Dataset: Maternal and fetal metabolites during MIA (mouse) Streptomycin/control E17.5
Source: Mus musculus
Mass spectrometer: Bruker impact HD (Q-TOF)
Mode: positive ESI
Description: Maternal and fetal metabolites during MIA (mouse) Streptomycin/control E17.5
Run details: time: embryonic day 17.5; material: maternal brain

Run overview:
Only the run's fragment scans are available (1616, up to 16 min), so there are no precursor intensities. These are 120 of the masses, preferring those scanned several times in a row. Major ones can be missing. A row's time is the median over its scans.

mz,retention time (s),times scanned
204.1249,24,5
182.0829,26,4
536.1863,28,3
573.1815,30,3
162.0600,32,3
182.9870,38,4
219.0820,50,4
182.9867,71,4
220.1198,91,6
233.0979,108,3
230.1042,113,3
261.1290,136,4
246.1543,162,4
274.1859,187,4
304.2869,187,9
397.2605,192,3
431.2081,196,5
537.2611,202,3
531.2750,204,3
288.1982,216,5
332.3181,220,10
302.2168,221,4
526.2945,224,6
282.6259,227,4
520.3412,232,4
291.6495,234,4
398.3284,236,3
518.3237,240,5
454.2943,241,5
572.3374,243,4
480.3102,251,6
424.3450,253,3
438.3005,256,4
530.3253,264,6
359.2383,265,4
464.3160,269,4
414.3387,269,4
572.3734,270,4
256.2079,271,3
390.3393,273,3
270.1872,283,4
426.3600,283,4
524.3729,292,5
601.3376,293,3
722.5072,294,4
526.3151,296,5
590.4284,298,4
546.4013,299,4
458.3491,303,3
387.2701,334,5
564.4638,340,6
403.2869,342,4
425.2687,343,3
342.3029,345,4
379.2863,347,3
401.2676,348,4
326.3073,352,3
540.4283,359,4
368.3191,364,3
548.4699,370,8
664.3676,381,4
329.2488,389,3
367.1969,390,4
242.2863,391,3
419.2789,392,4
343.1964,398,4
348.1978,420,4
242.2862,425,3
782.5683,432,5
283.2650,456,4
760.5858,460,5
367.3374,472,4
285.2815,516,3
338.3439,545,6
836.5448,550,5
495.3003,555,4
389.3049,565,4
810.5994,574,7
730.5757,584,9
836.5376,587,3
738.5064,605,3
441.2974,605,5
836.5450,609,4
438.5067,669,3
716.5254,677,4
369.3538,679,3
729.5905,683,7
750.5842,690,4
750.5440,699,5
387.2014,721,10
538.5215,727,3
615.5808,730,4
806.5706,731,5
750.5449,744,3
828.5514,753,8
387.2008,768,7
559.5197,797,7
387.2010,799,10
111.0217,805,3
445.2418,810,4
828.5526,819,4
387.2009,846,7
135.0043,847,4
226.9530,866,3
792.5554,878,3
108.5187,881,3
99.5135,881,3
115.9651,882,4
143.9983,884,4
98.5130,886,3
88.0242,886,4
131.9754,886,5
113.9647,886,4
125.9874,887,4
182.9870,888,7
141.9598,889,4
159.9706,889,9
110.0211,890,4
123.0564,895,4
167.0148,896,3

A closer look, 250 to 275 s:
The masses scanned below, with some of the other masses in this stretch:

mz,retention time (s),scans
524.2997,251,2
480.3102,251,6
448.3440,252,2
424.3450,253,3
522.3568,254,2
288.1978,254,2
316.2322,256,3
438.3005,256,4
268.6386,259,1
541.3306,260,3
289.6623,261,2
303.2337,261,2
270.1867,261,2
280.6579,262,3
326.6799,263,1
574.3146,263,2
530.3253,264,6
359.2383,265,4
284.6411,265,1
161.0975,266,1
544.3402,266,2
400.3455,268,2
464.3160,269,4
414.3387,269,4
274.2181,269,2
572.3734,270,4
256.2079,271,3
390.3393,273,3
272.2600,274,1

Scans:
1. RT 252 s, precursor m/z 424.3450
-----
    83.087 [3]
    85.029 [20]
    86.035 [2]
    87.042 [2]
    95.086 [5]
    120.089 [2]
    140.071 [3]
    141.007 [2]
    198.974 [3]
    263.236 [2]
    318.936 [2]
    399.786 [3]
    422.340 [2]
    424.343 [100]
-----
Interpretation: Best ion formula, uncertain: C25H46NO4+. Confidence 0.78. Likely class: Fatty Acyls.
Assigned peaks:
- 83.087 = C6H11+
- 85.029 = C4H5O2+
- 95.086 = C7H11+
- 140.071 = C7H10NO2+

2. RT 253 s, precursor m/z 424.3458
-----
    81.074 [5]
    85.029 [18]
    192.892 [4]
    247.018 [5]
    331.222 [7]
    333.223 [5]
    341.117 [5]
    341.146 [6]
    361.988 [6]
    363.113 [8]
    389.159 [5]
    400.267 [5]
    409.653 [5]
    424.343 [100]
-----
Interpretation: Best ion formula, uncertain: C25H46NO4+. A better scan would help confirm this.

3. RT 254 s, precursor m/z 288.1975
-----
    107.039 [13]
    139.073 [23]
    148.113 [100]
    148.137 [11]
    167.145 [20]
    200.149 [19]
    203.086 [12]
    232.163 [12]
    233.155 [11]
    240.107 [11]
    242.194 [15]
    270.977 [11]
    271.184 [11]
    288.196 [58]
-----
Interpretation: Best ion formula, uncertain: C18H26NO2+. Confidence 0.55.
Assigned peaks:
- 148.113 = C10H14N+
- 167.145 = C11H19O+
- 233.155 = C15H21O2+
- 242.194 = C17H24N+
- 288.196 = C18H26NO2+ (precursor)

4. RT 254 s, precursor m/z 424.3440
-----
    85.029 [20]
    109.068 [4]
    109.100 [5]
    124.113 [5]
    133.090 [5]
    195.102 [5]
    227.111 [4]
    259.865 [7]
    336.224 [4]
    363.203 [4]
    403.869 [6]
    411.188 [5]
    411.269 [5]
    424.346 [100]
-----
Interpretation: Best ion formula, uncertain: C25H46NO4+.

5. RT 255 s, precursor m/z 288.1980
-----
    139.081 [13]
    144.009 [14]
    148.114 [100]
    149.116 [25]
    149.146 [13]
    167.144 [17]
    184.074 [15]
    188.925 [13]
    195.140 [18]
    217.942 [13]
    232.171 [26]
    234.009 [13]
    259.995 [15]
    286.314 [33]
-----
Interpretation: Fragments with one fitting formula: 148.114 C10H14N+. Formula: undetermined. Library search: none.

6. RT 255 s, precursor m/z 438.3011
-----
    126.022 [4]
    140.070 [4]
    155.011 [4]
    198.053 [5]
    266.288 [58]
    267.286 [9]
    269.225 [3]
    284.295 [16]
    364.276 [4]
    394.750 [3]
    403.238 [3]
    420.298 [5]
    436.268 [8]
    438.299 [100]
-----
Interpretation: Tentatively the lipid LPE O-16:1 (C21H44NO6P, [M+H]+). Confidence 0.58.
Assigned peaks:
- 155.011 = C3H8O5P+
- 198.053 = C5H13NO5P+
- 266.288 = C18H36N+
- 438.299 = C21H45NO6P+ (precursor)

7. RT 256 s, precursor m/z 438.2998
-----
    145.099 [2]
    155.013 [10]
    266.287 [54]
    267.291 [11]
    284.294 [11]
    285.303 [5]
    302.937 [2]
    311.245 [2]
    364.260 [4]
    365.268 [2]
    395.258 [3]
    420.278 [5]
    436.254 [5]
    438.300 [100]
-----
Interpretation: Tentatively the lipid LPE O-16:1 (C21H44NO6P, [M+H]+). A better scan would help confirm this. Confidence 0.69.
Assigned peaks:
- 266.287 = C18H36N+
- 395.258 = C19H40O6P+
- 438.300 = C21H45NO6P+ (precursor)

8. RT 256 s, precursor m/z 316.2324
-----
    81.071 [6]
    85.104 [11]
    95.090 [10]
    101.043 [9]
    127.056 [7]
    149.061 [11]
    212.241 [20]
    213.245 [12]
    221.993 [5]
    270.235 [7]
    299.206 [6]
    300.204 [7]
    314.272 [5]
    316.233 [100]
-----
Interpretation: Mass differences fit NH3 to 299.206. Fragments with one fitting formula: 81.071 C6H9+. Formula: undetermined. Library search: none.

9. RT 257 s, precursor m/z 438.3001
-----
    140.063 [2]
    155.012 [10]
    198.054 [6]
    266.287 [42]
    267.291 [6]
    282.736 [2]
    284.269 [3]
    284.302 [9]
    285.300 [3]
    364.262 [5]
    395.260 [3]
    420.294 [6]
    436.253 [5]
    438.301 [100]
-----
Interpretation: Probably LPE O-16:1, C21H44NO6P, as [M+H]+. Confidence 0.74.
Assigned peaks:
- 155.012 = C3H8O5P+
- 198.054 = C5H13NO5P+
- 266.287 = C18H36N+
- 364.262 = C18H39NO4P+
- 395.260 = C19H40O6P+
- 420.294 = C21H43NO5P+
- 438.301 = C21H45NO6P+ (precursor)

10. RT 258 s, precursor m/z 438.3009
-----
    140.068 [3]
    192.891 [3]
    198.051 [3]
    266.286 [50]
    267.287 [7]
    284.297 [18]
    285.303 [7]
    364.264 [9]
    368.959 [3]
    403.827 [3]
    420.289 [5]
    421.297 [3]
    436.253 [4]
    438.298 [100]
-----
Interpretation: C21H45NO6P+; most likely C21H44NO6P as [M+H]+. No structure assigned. Confidence 0.79.
Assigned peaks:
- 266.286 = C18H36N+
- 284.297 = C18H38NO+
- 364.264 = C18H39NO4P+
- 420.289 = C21H43NO5P+
- 438.298 = C21H45NO6P+ (precursor)

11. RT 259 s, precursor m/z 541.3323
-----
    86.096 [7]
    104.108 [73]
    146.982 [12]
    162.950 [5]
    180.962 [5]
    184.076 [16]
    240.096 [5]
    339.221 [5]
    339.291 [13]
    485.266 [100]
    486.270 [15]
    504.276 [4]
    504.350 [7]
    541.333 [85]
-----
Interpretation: Fragments with one fitting formula: 104.108 C5H14NO+, 86.096 C5H12N+. Possible markers: 104.108 (choline). Formula: undetermined. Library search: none.

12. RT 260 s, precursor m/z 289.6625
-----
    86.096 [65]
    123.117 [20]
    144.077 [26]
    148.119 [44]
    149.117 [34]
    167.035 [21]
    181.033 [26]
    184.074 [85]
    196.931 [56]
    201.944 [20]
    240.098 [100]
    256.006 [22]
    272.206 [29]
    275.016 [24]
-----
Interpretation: Formula: undetermined. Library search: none.

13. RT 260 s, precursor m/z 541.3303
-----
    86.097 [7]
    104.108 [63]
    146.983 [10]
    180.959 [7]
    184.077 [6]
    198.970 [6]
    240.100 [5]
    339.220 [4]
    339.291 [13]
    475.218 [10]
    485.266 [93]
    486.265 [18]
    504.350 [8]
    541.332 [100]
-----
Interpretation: Fragments with one fitting formula: 104.108 C5H14NO+, 86.097 C5H12N+. Possible markers: 104.108 (choline). Formula: undetermined. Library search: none.

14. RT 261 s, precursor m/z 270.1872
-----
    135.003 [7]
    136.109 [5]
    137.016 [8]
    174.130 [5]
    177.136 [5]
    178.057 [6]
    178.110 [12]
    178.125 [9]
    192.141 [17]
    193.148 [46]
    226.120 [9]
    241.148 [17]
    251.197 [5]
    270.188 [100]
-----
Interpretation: Best ion formula, uncertain: C18H24NO+. A better scan would help confirm this. Confidence 0.83.
Assigned peaks:
- 174.130 = C12H16N+
- 178.125 = C11H16NO+
- 192.141 = C12H18NO+
- 270.188 = C18H24NO+ (precursor)

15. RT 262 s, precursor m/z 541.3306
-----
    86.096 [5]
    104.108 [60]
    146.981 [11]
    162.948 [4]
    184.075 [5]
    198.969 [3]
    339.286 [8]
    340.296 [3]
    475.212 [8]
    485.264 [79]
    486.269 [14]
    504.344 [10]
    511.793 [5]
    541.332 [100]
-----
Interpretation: Fragments with one fitting formula: 104.108 C5H14NO+, 86.096 C5H12N+. Possible markers: 104.108 (choline). Formula: undetermined. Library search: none.

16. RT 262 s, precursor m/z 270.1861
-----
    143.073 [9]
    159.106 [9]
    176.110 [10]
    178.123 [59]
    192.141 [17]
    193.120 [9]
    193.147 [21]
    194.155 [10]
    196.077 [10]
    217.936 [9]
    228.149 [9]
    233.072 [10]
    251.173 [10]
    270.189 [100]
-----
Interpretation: C18H24NO+; most likely C18H23NO as [M+H]+. No structure assigned.

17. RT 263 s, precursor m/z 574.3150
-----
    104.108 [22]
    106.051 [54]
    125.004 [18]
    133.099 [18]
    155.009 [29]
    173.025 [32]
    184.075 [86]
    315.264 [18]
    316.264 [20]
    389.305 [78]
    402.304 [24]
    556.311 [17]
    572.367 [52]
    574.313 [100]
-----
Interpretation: Tentatively the lipid LPS 22:4 (C28H48NO9P, [M+H]+). Confidence 0.58.
Assigned peaks:
- 104.108 = C5H14NO+
- 106.051 = C3H8NO3+
- 184.075 = C5H15NO4P+
- 389.305 = C25H41O3+
- 402.304 = C25H40NO3+
- 556.311 = C28H47NO8P+
- 574.313 = C28H49NO9P+ (precursor)

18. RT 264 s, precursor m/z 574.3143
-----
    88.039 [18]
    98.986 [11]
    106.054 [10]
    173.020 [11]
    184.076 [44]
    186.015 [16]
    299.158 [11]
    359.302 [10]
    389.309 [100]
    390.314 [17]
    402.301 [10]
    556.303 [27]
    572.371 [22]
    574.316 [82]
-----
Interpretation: Probably LPS 22:4, C28H48NO9P, as [M+H]+. Confidence 0.74.
Assigned peaks:
- 88.039 = C3H6NO2+
- 98.986 = H4O4P+
- 389.309 = C25H41O3+
- 556.303 = C28H47NO8P+
- 574.316 = C28H49NO9P+ (precursor)

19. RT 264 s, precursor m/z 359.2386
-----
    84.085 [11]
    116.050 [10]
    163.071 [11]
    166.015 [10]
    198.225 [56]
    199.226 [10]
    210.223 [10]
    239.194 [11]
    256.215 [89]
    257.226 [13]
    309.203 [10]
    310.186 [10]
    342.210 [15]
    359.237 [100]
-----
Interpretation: Tentative formulas, best first: C18H35N2O3S+, score 0.22. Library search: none.

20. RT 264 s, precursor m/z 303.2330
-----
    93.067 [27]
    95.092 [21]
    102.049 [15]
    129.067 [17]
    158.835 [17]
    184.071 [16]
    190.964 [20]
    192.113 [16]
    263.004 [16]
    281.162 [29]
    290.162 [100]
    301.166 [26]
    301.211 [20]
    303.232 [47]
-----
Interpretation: Best ion formula, uncertain: C20H31O2+. Some main peaks are unassigned, so the spectrum may be mixed.

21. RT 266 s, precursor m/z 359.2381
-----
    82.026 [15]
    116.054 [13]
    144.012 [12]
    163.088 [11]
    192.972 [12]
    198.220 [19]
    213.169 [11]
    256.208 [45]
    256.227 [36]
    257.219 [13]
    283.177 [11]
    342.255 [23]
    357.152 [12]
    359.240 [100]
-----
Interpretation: Formula: undetermined. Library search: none.

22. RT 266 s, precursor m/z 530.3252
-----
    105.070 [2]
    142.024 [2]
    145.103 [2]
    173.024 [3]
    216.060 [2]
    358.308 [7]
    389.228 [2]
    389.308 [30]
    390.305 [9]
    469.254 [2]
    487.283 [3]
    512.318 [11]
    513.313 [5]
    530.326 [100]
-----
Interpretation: Probably LPE 22:4, C27H48NO7P, as [M+H]+. Confidence 0.74.
Assigned peaks:
- 105.070 = C8H9+
- 145.103 = C11H13+
- 389.308 = C25H41O3+
- 390.305 = C24H40NO3+
- 487.283 = C25H44O7P+
- 512.318 = C27H47NO6P+
- 530.326 = C27H49NO7P+ (precursor)

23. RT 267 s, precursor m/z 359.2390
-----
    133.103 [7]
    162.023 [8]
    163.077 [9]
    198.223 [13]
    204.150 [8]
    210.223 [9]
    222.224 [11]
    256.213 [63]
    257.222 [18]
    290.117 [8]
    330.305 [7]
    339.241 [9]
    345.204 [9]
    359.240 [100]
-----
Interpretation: Fragments with one fitting formula: 133.103 C10H13+. Formula: undetermined. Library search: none.

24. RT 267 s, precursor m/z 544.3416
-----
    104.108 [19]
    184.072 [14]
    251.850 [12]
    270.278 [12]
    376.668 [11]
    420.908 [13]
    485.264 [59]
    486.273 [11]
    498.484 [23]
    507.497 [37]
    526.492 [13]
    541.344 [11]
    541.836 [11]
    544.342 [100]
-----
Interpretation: Ion formula C26H52NNaO7P+; adduct and structure open. A better scan would help confirm this.

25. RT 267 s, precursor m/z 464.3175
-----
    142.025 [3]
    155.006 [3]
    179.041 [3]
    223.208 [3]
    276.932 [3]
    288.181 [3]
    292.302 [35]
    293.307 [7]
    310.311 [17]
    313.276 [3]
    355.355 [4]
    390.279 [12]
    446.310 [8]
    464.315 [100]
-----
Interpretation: Tentatively the lipid LPE O-18:2 (C23H46NO6P, [M+H]+). Confidence 0.56.
Assigned peaks:
- 223.208 = C15H27O+
- 292.302 = C20H38N+
- 310.311 = C20H40NO+
- 313.276 = C19H37O3+
- 390.279 = C20H41NO4P+
- 446.310 = C23H45NO5P+
- 464.315 = C23H47NO6P+ (precursor)

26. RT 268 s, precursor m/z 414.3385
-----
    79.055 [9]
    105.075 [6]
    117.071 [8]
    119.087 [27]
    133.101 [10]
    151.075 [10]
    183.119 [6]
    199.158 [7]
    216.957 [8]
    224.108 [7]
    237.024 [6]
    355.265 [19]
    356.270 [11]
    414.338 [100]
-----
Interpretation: Best ion formula, uncertain: C27H44NO2+.

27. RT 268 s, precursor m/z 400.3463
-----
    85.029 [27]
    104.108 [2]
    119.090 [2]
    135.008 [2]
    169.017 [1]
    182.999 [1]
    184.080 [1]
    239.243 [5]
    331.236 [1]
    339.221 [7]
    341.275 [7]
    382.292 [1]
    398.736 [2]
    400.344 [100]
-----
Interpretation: Best ion formula, uncertain: C23H46NO4+. Confidence 0.62. Likely class: Fatty Acyls.
Assigned peaks:
- 85.029 = C4H5O2+
- 104.108 = C5H14NO+
- 400.344 = C23H46NO4+ (precursor)

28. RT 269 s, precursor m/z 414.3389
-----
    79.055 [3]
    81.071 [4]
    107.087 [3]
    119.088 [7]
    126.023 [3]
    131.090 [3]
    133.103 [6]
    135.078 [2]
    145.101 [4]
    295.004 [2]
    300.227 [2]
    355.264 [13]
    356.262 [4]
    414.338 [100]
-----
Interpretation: Best ion formula, uncertain: C27H44NO2+.

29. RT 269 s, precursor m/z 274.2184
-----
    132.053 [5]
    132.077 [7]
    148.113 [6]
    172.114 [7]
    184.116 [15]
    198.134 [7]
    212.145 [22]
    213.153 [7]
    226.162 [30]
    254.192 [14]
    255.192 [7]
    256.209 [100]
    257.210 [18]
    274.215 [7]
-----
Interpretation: Best ion formula, uncertain: C18H28NO+. Confidence 0.66.
Assigned peaks:
- 148.113 = C10H14N+
- 172.114 = C12H14N+
- 212.145 = C15H18N+
- 226.162 = C16H20N+
- 256.209 = C18H26N+

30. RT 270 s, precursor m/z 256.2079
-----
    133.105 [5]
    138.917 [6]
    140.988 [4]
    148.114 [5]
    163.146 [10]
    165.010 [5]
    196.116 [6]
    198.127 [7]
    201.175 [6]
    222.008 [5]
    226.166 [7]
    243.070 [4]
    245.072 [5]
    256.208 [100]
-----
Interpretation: Best ion formula, uncertain: C18H26N+. Another ion of the same compound would help confirm this.

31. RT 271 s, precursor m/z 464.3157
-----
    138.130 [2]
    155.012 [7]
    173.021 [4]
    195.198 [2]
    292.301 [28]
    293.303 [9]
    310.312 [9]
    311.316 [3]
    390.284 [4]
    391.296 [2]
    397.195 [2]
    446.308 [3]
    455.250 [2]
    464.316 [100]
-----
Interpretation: Probably LPE O-18:2, C23H46NO6P, as [M+H]+. A better scan would help confirm this. Confidence 0.71.
Assigned peaks:
- 138.130 = C9H16N+
- 155.012 = C3H8O5P+
- 292.301 = C20H38N+
- 310.312 = C20H40NO+
- 446.308 = C23H45NO5P+
- 464.316 = C23H47NO6P+ (precursor)

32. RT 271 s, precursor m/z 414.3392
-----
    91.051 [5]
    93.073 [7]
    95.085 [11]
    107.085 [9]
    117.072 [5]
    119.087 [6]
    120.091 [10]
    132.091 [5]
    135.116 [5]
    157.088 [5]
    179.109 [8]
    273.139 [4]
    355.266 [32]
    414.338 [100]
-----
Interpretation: Best ion formula, uncertain: C27H44NO2+. A better scan would help confirm this. Confidence 0.84.
Assigned peaks:
- 95.085 = C7H11+
- 107.085 = C8H11+
- 117.072 = C9H9+
- 119.087 = C9H11+
- 179.109 = C11H15O2+
- 355.266 = C24H35O2+
- 414.338 = C27H44NO2+ (precursor)

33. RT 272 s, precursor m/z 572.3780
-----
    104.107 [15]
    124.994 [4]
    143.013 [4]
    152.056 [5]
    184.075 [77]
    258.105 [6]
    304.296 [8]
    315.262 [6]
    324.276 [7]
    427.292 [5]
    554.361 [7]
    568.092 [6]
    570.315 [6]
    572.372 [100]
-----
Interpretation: Lipid LPC 22:4 (C30H54NO7P, [M+H]+); chains and positions are not fixed. A better scan would help confirm this. Confidence 0.93.
Assigned peaks:
- 104.107 = C5H14NO+
- 184.075 = C5H15NO4P+
- 427.292 = C27H39O4+
- 554.361 = C30H53NO6P+
- 572.372 = C30H55NO7P+ (precursor)

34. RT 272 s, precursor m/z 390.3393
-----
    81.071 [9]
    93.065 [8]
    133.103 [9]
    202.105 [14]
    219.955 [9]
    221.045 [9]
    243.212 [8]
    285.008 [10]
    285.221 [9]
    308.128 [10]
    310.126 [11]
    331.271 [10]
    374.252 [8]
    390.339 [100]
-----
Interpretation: Best ion formula, uncertain: C25H44NO2+. A better scan would help confirm this.

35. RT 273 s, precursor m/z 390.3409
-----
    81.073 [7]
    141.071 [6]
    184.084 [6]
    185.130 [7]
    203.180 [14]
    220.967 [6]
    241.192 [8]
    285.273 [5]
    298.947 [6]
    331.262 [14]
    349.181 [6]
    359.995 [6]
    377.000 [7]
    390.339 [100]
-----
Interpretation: Best ion formula, uncertain: C25H44NO2+. A better scan would help confirm this.

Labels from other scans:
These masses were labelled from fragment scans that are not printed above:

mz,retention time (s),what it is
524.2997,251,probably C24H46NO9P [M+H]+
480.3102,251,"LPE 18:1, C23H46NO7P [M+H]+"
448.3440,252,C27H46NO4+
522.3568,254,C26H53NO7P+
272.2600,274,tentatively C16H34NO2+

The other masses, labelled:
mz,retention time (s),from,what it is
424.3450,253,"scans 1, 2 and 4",tentatively C25H46NO4+
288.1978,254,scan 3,tentatively C18H26NO2+
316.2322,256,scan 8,unknown
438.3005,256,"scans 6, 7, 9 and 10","likely LPE O-16:1, C21H44NO6P [M+H]+"
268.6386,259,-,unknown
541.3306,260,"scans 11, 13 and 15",unknown
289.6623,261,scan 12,unknown
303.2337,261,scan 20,tentatively C20H31O2+ (the spectrum may be mixed)
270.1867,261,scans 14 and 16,probably C18H23NO [M+H]+
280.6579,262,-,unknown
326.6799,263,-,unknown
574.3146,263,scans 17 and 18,"likely LPS 22:4, C28H48NO9P [M+H]+"
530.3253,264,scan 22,"likely LPE 22:4, C27H48NO7P [M+H]+"
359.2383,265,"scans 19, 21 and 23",unknown
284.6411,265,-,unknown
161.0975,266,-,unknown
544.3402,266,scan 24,probably C26H52NNaO7P+
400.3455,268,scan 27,tentatively C23H46NO4+
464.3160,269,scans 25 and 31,"likely LPE O-18:2, C23H46NO6P [M+H]+"
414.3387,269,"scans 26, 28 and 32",tentatively C27H44NO2+
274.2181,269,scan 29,tentatively C18H28NO+
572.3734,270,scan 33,"likely LPC 22:4, C30H54NO7P [M+H]+"
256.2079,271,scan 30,tentatively C18H26N+
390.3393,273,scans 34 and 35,tentatively C25H44NO2+